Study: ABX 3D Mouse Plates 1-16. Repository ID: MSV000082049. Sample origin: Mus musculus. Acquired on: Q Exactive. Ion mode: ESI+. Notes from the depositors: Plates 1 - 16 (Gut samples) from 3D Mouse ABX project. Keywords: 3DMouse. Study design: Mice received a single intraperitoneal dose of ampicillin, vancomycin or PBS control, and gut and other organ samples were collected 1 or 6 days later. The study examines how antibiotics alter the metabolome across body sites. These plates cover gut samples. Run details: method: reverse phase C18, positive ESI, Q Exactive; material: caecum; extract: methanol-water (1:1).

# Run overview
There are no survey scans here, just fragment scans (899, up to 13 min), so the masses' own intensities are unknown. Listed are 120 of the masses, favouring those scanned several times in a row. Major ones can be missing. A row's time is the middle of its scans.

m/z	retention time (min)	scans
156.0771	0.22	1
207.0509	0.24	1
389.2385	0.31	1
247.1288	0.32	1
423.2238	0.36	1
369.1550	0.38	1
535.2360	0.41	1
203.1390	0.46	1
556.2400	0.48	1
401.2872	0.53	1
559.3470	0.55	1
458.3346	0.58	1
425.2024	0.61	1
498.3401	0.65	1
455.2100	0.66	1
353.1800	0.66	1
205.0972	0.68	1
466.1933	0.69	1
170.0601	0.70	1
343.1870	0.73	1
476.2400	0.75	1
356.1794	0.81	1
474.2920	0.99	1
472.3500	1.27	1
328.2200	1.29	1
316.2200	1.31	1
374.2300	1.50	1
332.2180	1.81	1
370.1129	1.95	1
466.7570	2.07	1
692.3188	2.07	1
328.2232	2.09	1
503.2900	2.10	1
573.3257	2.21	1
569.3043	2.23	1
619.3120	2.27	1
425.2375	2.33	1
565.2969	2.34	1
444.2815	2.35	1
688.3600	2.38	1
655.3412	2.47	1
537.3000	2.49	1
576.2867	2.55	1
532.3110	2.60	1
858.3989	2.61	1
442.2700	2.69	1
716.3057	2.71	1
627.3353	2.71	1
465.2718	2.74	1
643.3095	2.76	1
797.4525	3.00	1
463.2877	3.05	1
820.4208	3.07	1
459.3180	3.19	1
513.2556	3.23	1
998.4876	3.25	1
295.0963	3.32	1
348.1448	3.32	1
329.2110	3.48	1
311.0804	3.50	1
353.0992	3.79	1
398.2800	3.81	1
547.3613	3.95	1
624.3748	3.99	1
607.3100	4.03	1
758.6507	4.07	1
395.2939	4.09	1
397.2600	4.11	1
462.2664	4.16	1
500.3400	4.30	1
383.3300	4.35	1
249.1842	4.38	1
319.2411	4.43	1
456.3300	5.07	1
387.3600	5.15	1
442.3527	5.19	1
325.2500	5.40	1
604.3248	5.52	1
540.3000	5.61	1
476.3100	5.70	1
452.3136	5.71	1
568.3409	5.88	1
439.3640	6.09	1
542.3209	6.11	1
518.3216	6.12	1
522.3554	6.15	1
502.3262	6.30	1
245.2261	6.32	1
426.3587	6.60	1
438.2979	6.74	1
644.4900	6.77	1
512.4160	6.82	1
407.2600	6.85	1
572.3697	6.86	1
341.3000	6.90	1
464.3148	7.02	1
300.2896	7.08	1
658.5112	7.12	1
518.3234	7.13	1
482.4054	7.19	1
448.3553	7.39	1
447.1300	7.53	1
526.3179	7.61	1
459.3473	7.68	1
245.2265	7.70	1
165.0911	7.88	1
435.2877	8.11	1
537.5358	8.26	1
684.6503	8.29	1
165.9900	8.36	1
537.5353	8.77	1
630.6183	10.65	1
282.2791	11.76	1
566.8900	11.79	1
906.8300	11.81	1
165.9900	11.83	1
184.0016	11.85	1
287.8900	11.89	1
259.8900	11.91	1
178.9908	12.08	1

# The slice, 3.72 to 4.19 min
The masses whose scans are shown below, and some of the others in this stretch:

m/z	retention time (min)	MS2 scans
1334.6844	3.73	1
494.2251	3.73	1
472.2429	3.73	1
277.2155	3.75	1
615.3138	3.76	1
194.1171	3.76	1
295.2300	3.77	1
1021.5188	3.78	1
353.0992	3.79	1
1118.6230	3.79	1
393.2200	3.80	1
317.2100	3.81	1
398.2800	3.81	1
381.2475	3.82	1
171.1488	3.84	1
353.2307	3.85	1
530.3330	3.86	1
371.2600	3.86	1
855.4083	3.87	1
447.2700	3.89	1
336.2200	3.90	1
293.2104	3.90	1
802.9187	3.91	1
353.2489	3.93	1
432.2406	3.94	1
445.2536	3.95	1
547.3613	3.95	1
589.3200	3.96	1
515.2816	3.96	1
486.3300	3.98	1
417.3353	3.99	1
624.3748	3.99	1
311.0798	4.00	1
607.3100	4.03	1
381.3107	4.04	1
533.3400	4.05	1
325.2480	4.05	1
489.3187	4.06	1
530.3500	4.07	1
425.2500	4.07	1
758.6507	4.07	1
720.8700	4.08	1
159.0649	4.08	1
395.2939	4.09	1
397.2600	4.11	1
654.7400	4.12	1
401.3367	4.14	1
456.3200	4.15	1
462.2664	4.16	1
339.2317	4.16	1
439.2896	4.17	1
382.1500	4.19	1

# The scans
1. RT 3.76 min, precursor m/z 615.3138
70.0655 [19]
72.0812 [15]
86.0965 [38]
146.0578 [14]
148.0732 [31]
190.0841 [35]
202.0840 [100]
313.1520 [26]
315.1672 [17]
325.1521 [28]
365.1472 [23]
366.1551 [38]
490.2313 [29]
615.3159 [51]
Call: [M+Na]+ of C33H44N4O6; best candidate, uncertain: Urobilinogen, CCC1=C(C)C(Cc2[nH]c(Cc3[nH]c(CC4NC(=O)C(C)=C4CC)c(C)c3CCC(=O)O)c(CCC(=O)O)c2C)NC1=O.
Structure candidates for C33H44N4O6 [M+Na]+, most likely first: Urobilinogen, CCC1=C(C)C(Cc2[nH]c(Cc3[nH]c(CC4NC(=O)C(C)=C4CC)c(C)c3CCC(=O)O)c(CCC(=O)O)c2C)NC1=O: 0.63; CCC1=C(C)C(Cc2[nH]c(Cc3[nH]c(CC4NC(=O)C(CC)=C4C)c(C)c3CCC(=O)O)c(CCC(=O)O)c2C)NC1=O: 0.04; other: 0.33
Peak formulas, by exact mass: 70.0655 C4H8N+; 72.0812 C4H10N+; 86.0965 C5H12N+; 146.0578 C7H9NNaO+; 148.0732 C7H11NNaO+; 190.0841 C9H13NNaO2+; 202.0840 C10H13NNaO2+; 490.2313 C26H33N3NaO5+; 615.3159 precursor

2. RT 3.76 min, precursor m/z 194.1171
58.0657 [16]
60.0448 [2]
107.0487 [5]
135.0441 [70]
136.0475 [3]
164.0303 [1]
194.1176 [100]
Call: [M]+ of C11H16NO2; best candidate, uncertain: (4-carboxyphenyl)methyl-trimethylazanium, C[N+](C)(C)Cc1ccc(C(=O)O)cc1.
Structure candidates for C11H16NO2 [M]+, most likely first: (4-carboxyphenyl)methyl-trimethylazanium, C[N+](C)(C)Cc1ccc(C(=O)O)cc1: 0.58; (3-carboxyphenyl)methyl-trimethylazanium, C[N+](C)(C)Cc1cccc(C(=O)O)c1: 0.06; other: 0.36
Peak formulas, by exact mass: 58.0657 C3H8N+; 107.0487 C7H7O+; 135.0441 C8H7O2+; 194.1176 precursor

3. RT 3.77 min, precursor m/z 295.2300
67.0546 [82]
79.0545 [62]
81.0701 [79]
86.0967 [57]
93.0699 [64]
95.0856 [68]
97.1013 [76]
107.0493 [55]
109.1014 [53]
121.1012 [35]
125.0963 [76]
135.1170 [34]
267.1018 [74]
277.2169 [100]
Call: Fragments with one fitting formula: 95.0856 C7H11+, 93.0699 C7H9+, 86.0967 C5H12N+, 81.0701 C6H9+, 79.0545 C6H7+, 67.0546 C5H7+. No confident formula. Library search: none.

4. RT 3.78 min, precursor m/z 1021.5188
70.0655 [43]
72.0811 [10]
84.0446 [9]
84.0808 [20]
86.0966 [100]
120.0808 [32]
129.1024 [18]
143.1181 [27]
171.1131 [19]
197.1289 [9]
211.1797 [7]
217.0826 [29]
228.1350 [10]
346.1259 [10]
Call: Tentative composition C46H73N10O16+.
Peak formulas, by exact mass: 70.0655 C4H8N+; 72.0811 C4H10N+; 84.0446 C4H6NO+; 84.0808 C5H10N+; 86.0966 C5H12N+; 120.0808 C8H10N+; 143.1181 C7H15N2O+; 171.1131 C8H15N2O2+; 197.1289 C10H17N2O2+; 228.1350 C10H18N3O3+

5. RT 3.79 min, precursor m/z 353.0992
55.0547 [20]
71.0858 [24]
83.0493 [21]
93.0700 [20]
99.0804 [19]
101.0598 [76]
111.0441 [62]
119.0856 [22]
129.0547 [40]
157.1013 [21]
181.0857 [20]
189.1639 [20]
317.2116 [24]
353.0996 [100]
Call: Fragments with one fitting formula: 157.1013 C12H13+, 129.0547 C6H9O3+, 119.0856 C9H11+, 111.0441 C6H7O2+, 101.0598 C5H9O2+, 99.0804 C6H11O+, 93.0700 C7H9+, 83.0493 C5H7O+, 71.0858 C5H11+, 55.0547 C4H7+. Formula candidates: C16H21N2O3S2+, score 0.19. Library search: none.

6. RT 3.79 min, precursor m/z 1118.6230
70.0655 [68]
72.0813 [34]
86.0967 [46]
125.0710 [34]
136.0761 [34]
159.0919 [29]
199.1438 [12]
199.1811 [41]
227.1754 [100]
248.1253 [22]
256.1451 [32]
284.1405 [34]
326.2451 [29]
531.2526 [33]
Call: C56H84N11O13+; most likely C56H83N11O13 as [M+H]+. No structure assigned.
Structure candidates for C56H83N11O13 [M+H]+, most likely first: CC(C)CC(N)C(=O)NC(CC(C)C)C(=O)NC(C(=O)NC(C(=O)NC(Cc1ccc(O)cc1)C(=O)N1CCCC1C(=O)NC(Cc1c[nH]c2ccccc12)C(=O)NC(C(=O)NC(CCC(N)=O)C(=O)O)C(C)O)C(C)C)C(C)C (in silico): 0.16; other: 0.84
Peak formulas, by exact mass: 70.0655 C4H8N+; 72.0813 C4H10N+; 86.0967 C5H12N+; 125.0710 C6H9N2O+; 136.0761 C8H10NO+; 159.0919 C10H11N2+; 199.1438 C10H19N2O2+; 199.1811 C11H23N2O+; 227.1754 C12H23N2O2+; 256.1451 C15H18N3O+; 284.1405 C16H18N3O2+; 326.2451 C17H32N3O3+

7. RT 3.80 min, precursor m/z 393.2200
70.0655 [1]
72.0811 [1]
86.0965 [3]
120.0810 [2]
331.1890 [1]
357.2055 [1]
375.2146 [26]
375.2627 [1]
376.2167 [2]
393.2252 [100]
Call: Fragments with one fitting formula: 120.0810 C8H10N+, 86.0965 C5H12N+. No confident formula. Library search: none.

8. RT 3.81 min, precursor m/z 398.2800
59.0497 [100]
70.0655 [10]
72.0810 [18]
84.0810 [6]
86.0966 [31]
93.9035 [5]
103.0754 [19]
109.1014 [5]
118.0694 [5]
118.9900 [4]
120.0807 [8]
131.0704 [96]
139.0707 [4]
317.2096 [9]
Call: Fragments with one fitting formula: 131.0704 C6H11O3+, 120.0807 C8H10N+, 103.0754 C5H11O2+, 86.0966 C5H12N+, 84.0810 C5H10N+, 72.0810 C4H10N+, 70.0655 C4H8N+, 59.0497 C3H7O+. No confident formula. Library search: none.

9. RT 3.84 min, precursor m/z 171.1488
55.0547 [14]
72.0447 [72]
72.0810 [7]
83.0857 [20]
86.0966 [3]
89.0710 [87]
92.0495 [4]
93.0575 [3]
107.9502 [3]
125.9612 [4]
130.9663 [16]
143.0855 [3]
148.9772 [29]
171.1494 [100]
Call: [M+H]+ of C9H18N2O; best candidate, uncertain: 3-Cyclohexyl-1,1-dimethylurea, CN(C)C(=O)NC1CCCCC1.
Structure candidates for C9H18N2O [M+H]+, most likely first: 3-Cyclohexyl-1,1-dimethylurea, CN(C)C(=O)NC1CCCCC1: 0.57; other: 0.43
Peak formulas, by exact mass: 55.0547 C4H7+; 72.0447 C3H6NO+; 72.0810 C4H10N+; 83.0857 C6H11+; 89.0710 C3H9N2O+; 92.0495 C6H6N+; 171.1494 precursor

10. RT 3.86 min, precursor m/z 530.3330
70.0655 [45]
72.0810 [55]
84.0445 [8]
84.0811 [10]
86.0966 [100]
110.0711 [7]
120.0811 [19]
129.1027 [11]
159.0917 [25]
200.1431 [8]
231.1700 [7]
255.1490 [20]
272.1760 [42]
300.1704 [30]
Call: Tentative composition C28H44N5O5+. Another ion of the same compound would help confirm this.
Peak formulas, by exact mass: 70.0655 C4H8N+; 72.0810 C4H10N+; 84.0445 C4H6NO+; 84.0811 C5H10N+; 86.0966 C5H12N+; 110.0711 C5H8N3+; 120.0811 C8H10N+; 159.0917 C10H11N2+; 200.1431 C14H18N+; 231.1700 C11H23N2O3+; 255.1490 C16H19N2O+; 272.1760 C16H22N3O+; 300.1704 C17H22N3O2+

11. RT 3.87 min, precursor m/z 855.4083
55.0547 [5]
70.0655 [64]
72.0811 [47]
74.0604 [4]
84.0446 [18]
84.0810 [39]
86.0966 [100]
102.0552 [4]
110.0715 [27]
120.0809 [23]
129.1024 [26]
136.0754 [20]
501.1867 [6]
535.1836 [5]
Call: Fragments with one fitting formula: 120.0809 C8H10N+, 110.0715 C5H8N3+, 86.0966 C5H12N+, 84.0810 C5H10N+, 84.0446 C4H6NO+, 72.0811 C4H10N+, 70.0655 C4H8N+. No confident formula. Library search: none.

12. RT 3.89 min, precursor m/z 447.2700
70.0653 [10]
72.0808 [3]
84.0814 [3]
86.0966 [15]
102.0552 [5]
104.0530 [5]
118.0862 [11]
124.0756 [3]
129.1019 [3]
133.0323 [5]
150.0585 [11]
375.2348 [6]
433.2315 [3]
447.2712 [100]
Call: Fragments with one fitting formula: 124.0756 C7H10NO+, 118.0862 C5H12NO2+, 102.0552 C4H8NO2+, 86.0966 C5H12N+, 84.0814 C5H10N+, 72.0808 C4H10N+, 70.0653 C4H8N+. No confident formula. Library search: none.

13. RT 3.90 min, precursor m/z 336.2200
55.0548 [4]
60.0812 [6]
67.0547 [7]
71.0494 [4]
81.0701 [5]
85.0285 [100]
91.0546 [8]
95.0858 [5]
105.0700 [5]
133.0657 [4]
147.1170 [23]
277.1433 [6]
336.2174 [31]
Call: Formula candidates: C16H34NO4S+, score 0.86. If right, neutral C16H33NO4S, [M+H]+. Assuming C16H34NO4S+: peaks explained: 147.1170 C11H15+, 133.0657 C9H9O+, 105.0700 C8H9+, 95.0858 C7H11+, 91.0546 C7H7+, 85.0285 C4H5O2+, 81.0701 C6H9+, 71.0494 C4H7O+, 67.0547 C5H7+, 60.0812 C3H10N+. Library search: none.

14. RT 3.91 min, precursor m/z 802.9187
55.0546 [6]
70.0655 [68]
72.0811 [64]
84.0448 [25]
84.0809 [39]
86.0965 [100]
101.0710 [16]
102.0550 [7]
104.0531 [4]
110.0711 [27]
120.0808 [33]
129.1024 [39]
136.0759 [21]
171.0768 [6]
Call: Fragments with one fitting formula: 171.0768 C7H11N2O3+, 136.0759 C8H10NO+, 120.0808 C8H10N+, 110.0711 C5H8N3+, 102.0550 C4H8NO2+, 101.0710 C4H9N2O+, 86.0965 C5H12N+, 84.0809 C5H10N+, 84.0448 C4H6NO+, 72.0811 C4H10N+, 70.0655 C4H8N+, 55.0546 C4H7+. No confident formula. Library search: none.

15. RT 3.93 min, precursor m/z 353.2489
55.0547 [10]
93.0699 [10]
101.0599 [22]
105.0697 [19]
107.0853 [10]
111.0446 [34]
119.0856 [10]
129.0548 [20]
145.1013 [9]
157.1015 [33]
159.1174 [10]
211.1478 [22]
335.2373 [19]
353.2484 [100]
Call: Fragments with one fitting formula: 159.1174 C12H15+, 157.1015 C12H13+, 145.1013 C11H13+, 129.0548 C6H9O3+, 119.0856 C9H11+, 111.0446 C6H7O2+, 107.0853 C8H11+, 105.0697 C8H9+, 101.0599 C5H9O2+, 93.0699 C7H9+, 55.0547 C4H7+. No confident formula. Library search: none.

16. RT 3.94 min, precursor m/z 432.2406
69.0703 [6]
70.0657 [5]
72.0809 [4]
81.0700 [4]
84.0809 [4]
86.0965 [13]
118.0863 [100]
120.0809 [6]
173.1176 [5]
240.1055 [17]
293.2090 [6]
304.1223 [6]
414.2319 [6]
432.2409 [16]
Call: Tentative composition C21H38NO6S+. A better scan would help confirm this.
Peak formulas, by exact mass: 69.0703 C5H9+; 70.0657 C4H8N+; 72.0809 C4H10N+; 81.0700 C6H9+; 84.0809 C5H10N+; 86.0965 C5H12N+; 118.0863 C5H12NO2+; 120.0809 C8H10N+; 173.1176 C9H17O3+; 240.1055 C12H18NO2S+; 304.1223 C13H22NO5S+; 414.2319 C21H36NO5S+; 432.2409 precursor

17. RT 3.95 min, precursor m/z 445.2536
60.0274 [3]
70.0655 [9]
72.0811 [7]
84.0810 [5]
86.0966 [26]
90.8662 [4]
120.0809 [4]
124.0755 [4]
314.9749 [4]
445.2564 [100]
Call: Fragments with one fitting formula: 120.0809 C8H10N+, 86.0966 C5H12N+, 84.0810 C5H10N+, 72.0811 C4H10N+, 70.0655 C4H8N+. Formula candidates: C21H37N2O8+, score 0.20. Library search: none.

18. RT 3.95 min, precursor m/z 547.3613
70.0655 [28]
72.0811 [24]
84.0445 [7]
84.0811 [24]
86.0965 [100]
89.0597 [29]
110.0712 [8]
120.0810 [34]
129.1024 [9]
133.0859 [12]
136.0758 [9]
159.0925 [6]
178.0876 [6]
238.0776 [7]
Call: Fragments with one fitting formula: 159.0925 C10H11N2+, 136.0758 C8H10NO+, 133.0859 C6H13O3+, 120.0810 C8H10N+, 110.0712 C5H8N3+, 89.0597 C4H9O2+, 86.0965 C5H12N+, 84.0811 C5H10N+, 84.0445 C4H6NO+, 72.0811 C4H10N+, 70.0655 C4H8N+. No confident formula. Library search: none.

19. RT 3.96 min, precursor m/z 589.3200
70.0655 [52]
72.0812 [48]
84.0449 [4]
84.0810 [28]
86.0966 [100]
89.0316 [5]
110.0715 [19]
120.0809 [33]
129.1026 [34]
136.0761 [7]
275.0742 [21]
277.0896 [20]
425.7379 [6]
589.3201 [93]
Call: Fragments with one fitting formula: 136.0761 C8H10NO+, 120.0809 C8H10N+, 110.0715 C5H8N3+, 86.0966 C5H12N+, 84.0810 C5H10N+, 72.0812 C4H10N+, 70.0655 C4H8N+. Formula candidates: C25H45N6O10+, score 0.10. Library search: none.

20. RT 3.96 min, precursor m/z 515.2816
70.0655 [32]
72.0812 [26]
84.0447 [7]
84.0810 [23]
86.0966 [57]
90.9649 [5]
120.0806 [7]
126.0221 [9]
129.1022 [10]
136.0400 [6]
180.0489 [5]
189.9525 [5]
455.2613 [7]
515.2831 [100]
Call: Mass differences fit C2H4O2 to 455.2613. Fragments with one fitting formula: 120.0806 C8H10N+, 86.0966 C5H12N+, 84.0810 C5H10N+, 84.0447 C4H6NO+, 72.0812 C4H10N+, 70.0655 C4H8N+. No confident formula. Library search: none.

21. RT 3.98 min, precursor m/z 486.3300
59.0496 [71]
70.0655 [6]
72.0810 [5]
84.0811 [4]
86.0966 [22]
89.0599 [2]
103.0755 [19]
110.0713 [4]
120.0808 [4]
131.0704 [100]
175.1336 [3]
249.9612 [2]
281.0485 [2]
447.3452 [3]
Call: Fragments with one fitting formula: 131.0704 C6H11O3+, 103.0755 C5H11O2+, 86.0966 C5H12N+, 72.0810 C4H10N+, 70.0655 C4H8N+, 59.0496 C3H7O+. Formula candidates: C26H45N3NaO4+, score 0.12. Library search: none.

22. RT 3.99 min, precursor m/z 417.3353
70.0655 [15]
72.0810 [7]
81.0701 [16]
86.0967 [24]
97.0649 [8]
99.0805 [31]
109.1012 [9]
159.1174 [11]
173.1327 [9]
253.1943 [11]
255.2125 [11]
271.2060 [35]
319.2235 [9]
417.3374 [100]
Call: Fragments with one fitting formula: 173.1327 C13H17+, 159.1174 C12H15+, 109.1012 C8H13+, 99.0805 C6H11O+, 97.0649 C6H9O+, 86.0967 C5H12N+, 81.0701 C6H9+, 72.0810 C4H10N+, 70.0655 C4H8N+. No confident formula. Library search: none.

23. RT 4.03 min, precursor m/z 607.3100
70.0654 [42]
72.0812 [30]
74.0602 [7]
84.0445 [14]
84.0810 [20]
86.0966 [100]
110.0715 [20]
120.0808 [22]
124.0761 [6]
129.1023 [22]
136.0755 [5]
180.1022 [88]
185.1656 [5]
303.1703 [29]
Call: Tentative composition C33H43N4O7+. A better scan would help confirm this.
Peak formulas, by exact mass: 70.0654 C4H8N+; 72.0812 C4H10N+; 74.0602 C3H8NO+; 84.0445 C4H6NO+; 84.0810 C5H10N+; 86.0966 C5H12N+; 110.0715 C5H8N3+; 120.0808 C8H10N+; 124.0761 C7H10NO+; 136.0755 C8H10NO+; 180.1022 C10H14NO2+; 185.1656 C10H21N2O+; 303.1703 C17H23N2O3+

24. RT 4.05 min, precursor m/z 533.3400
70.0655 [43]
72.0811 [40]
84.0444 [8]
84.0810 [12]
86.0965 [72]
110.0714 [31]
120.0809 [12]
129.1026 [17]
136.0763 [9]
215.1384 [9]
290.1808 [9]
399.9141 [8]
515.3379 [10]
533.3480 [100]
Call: Fragments with one fitting formula: 136.0763 C8H10NO+, 120.0809 C8H10N+, 110.0714 C5H8N3+, 86.0965 C5H12N+, 84.0810 C5H10N+, 84.0444 C4H6NO+, 72.0811 C4H10N+, 70.0655 C4H8N+. No confident formula. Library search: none.

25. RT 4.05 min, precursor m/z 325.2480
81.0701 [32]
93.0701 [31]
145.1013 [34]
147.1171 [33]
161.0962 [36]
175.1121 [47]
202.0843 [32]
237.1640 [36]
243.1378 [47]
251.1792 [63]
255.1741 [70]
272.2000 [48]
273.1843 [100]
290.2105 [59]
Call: Mass differences fit H2O + NH3 to 290.2105. Fragments with one fitting formula: 147.1171 C11H15+, 93.0701 C7H9+, 81.0701 C6H9+. No confident formula. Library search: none.

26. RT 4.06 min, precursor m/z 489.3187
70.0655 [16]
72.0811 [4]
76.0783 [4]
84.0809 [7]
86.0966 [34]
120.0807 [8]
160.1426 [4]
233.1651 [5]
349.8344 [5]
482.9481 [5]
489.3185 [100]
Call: Fragments with one fitting formula: 120.0807 C8H10N+, 86.0966 C5H12N+, 84.0809 C5H10N+, 72.0811 C4H10N+, 70.0655 C4H8N+. No confident formula. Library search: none.

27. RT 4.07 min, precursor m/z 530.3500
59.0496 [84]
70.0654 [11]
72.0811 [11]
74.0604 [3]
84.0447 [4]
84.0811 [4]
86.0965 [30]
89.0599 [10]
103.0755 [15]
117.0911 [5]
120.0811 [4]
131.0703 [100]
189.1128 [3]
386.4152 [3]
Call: Fragments with one fitting formula: 131.0703 C6H11O3+, 103.0755 C5H11O2+, 89.0599 C4H9O2+, 86.0965 C5H12N+, 72.0811 C4H10N+, 70.0654 C4H8N+, 59.0496 C3H7O+. Formula candidates: C31H48NO6+, score 0.20; C28H52NO6S+, score 0.15. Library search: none.

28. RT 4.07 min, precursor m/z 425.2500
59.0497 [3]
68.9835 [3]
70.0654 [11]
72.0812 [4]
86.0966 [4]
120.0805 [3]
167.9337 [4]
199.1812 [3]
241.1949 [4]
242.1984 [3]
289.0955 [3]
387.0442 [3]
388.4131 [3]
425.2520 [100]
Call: Fragments with one fitting formula: 120.0805 C8H10N+, 86.0966 C5H12N+, 72.0812 C4H10N+, 70.0654 C4H8N+, 59.0497 C3H7O+. No confident formula. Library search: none.

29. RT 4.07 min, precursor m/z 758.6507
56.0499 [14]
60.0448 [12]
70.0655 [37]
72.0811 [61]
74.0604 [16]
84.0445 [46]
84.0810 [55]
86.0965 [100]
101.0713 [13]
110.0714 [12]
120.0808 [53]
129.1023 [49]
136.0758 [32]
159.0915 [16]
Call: Fragments with one fitting formula: 159.0915 C10H11N2+, 136.0758 C8H10NO+, 120.0808 C8H10N+, 110.0714 C5H8N3+, 101.0713 C4H9N2O+, 86.0965 C5H12N+, 84.0810 C5H10N+, 84.0445 C4H6NO+, 74.0604 C3H8NO+, 72.0811 C4H10N+, 70.0655 C4H8N+, 60.0448 C2H6NO+, 56.0499 C3H6N+. No confident formula. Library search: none.

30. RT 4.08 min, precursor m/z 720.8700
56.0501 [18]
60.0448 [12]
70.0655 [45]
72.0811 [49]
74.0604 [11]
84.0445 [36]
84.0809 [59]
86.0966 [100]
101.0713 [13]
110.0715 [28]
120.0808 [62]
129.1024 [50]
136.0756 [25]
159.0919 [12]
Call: Fragments with one fitting formula: 159.0919 C10H11N2+, 136.0756 C8H10NO+, 120.0808 C8H10N+, 110.0715 C5H8N3+, 101.0713 C4H9N2O+, 86.0966 C5H12N+, 84.0809 C5H10N+, 84.0445 C4H6NO+, 74.0604 C3H8NO+, 72.0811 C4H10N+, 70.0655 C4H8N+, 60.0448 C2H6NO+, 56.0501 C3H6N+. No confident formula. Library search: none.

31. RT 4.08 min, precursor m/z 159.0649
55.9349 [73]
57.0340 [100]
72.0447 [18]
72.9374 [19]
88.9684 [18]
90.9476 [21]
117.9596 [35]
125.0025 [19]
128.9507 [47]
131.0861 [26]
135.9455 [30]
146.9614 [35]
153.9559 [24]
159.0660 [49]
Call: Tentative composition C7H11O4+.

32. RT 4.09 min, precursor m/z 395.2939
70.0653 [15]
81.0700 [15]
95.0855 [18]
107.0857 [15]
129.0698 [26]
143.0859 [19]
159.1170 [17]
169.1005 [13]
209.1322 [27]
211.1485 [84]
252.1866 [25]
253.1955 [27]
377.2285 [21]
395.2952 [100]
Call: Fragments with one fitting formula: 159.1170 C12H15+, 143.0859 C11H11+, 129.0698 C10H9+, 107.0857 C8H11+, 95.0855 C7H11+, 81.0700 C6H9+, 70.0653 C4H8N+. No confident formula. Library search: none.

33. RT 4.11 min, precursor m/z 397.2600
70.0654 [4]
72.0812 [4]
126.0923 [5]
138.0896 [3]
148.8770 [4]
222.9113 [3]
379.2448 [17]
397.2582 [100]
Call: Fragments with one fitting formula: 72.0812 C4H10N+, 70.0654 C4H8N+. No confident formula. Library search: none.

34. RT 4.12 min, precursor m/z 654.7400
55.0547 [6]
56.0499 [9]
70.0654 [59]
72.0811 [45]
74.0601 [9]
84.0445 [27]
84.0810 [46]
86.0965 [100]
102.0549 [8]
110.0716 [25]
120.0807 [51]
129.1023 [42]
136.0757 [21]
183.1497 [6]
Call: Fragments with one fitting formula: 136.0757 C8H10NO+, 120.0807 C8H10N+, 110.0716 C5H8N3+, 102.0549 C4H8NO2+, 86.0965 C5H12N+, 84.0810 C5H10N+, 84.0445 C4H6NO+, 74.0601 C3H8NO+, 72.0811 C4H10N+, 70.0654 C4H8N+, 56.0499 C3H6N+, 55.0547 C4H7+. No confident formula. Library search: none.

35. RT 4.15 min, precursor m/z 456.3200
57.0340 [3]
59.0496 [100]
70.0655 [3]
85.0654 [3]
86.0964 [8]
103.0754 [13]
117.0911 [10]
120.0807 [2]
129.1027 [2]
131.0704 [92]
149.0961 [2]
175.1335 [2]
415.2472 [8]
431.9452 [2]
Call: Fragments with one fitting formula: 131.0704 C6H11O3+, 117.0911 C6H13O2+, 103.0754 C5H11O2+, 86.0964 C5H12N+, 59.0496 C3H7O+. No confident formula. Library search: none.

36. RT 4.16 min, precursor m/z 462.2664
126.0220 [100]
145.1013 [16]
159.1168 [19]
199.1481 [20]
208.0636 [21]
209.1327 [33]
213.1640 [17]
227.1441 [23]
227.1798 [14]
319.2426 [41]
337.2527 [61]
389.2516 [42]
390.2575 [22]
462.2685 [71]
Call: Tentative composition C26H40NO4S+.
Peak formulas, by exact mass: 126.0220 C2H8NO3S+; 145.1013 C11H13+; 159.1168 C12H15+; 199.1481 C15H19+; 208.0636 C7H14NO4S+; 209.1327 C16H17+; 213.1640 C16H21+; 227.1441 C16H19O+; 227.1798 C17H23+; 319.2426 C24H31+; 337.2527 C24H33O+; 389.2516 C24H37O2S+; 390.2575 C24H38O2S+•; 462.2685 precursor

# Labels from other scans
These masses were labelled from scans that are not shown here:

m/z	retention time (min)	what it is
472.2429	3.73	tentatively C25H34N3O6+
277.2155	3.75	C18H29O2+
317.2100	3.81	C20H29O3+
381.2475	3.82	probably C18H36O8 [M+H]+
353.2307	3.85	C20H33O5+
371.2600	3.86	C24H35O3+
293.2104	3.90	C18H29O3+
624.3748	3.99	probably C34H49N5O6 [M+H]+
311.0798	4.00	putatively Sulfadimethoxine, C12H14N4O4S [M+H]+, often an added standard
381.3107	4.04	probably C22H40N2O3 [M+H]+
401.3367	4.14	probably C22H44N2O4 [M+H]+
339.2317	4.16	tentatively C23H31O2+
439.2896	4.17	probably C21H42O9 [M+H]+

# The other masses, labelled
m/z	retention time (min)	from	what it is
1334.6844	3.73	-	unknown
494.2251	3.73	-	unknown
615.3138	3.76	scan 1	tentatively Urobilinogen, C33H44N4O6 [M+Na]+
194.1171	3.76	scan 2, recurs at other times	tentatively (4-carboxyphenyl)methyl-trimethylazanium, C11H16NO2 [M]+, usually a lab contaminant (perhaps background, or a peak's tail)
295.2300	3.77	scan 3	unknown
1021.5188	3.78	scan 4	tentatively C46H73N10O16+
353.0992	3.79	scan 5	unknown
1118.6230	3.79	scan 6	probably C56H83N11O13 [M+H]+
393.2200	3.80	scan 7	unknown
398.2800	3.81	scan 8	unknown
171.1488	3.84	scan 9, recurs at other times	tentatively 3-Cyclohexyl-1,1-dimethylurea, C9H18N2O [M+H]+ (perhaps background, or a peak's tail)
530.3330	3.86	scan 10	tentatively C28H44N5O5+
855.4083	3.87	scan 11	unknown
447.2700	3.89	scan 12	unknown
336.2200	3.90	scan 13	unknown
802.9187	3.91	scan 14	unknown
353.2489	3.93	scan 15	unknown
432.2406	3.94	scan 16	tentatively C21H38NO6S+
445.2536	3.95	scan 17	unknown
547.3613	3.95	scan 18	unknown
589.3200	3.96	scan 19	unknown
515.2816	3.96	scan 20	unknown
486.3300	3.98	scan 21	unknown
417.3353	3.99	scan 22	unknown
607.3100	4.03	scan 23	tentatively C33H43N4O7+
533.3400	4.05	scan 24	unknown
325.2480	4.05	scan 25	unknown
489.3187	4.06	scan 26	unknown
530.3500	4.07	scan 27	unknown
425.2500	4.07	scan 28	unknown
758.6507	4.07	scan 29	unknown
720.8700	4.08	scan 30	unknown
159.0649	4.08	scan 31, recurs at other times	tentatively C7H11O4+ (perhaps background, or a peak's tail)
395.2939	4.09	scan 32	unknown
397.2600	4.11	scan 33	unknown
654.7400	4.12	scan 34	unknown
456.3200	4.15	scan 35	unknown
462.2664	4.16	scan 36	tentatively C26H40NO4S+
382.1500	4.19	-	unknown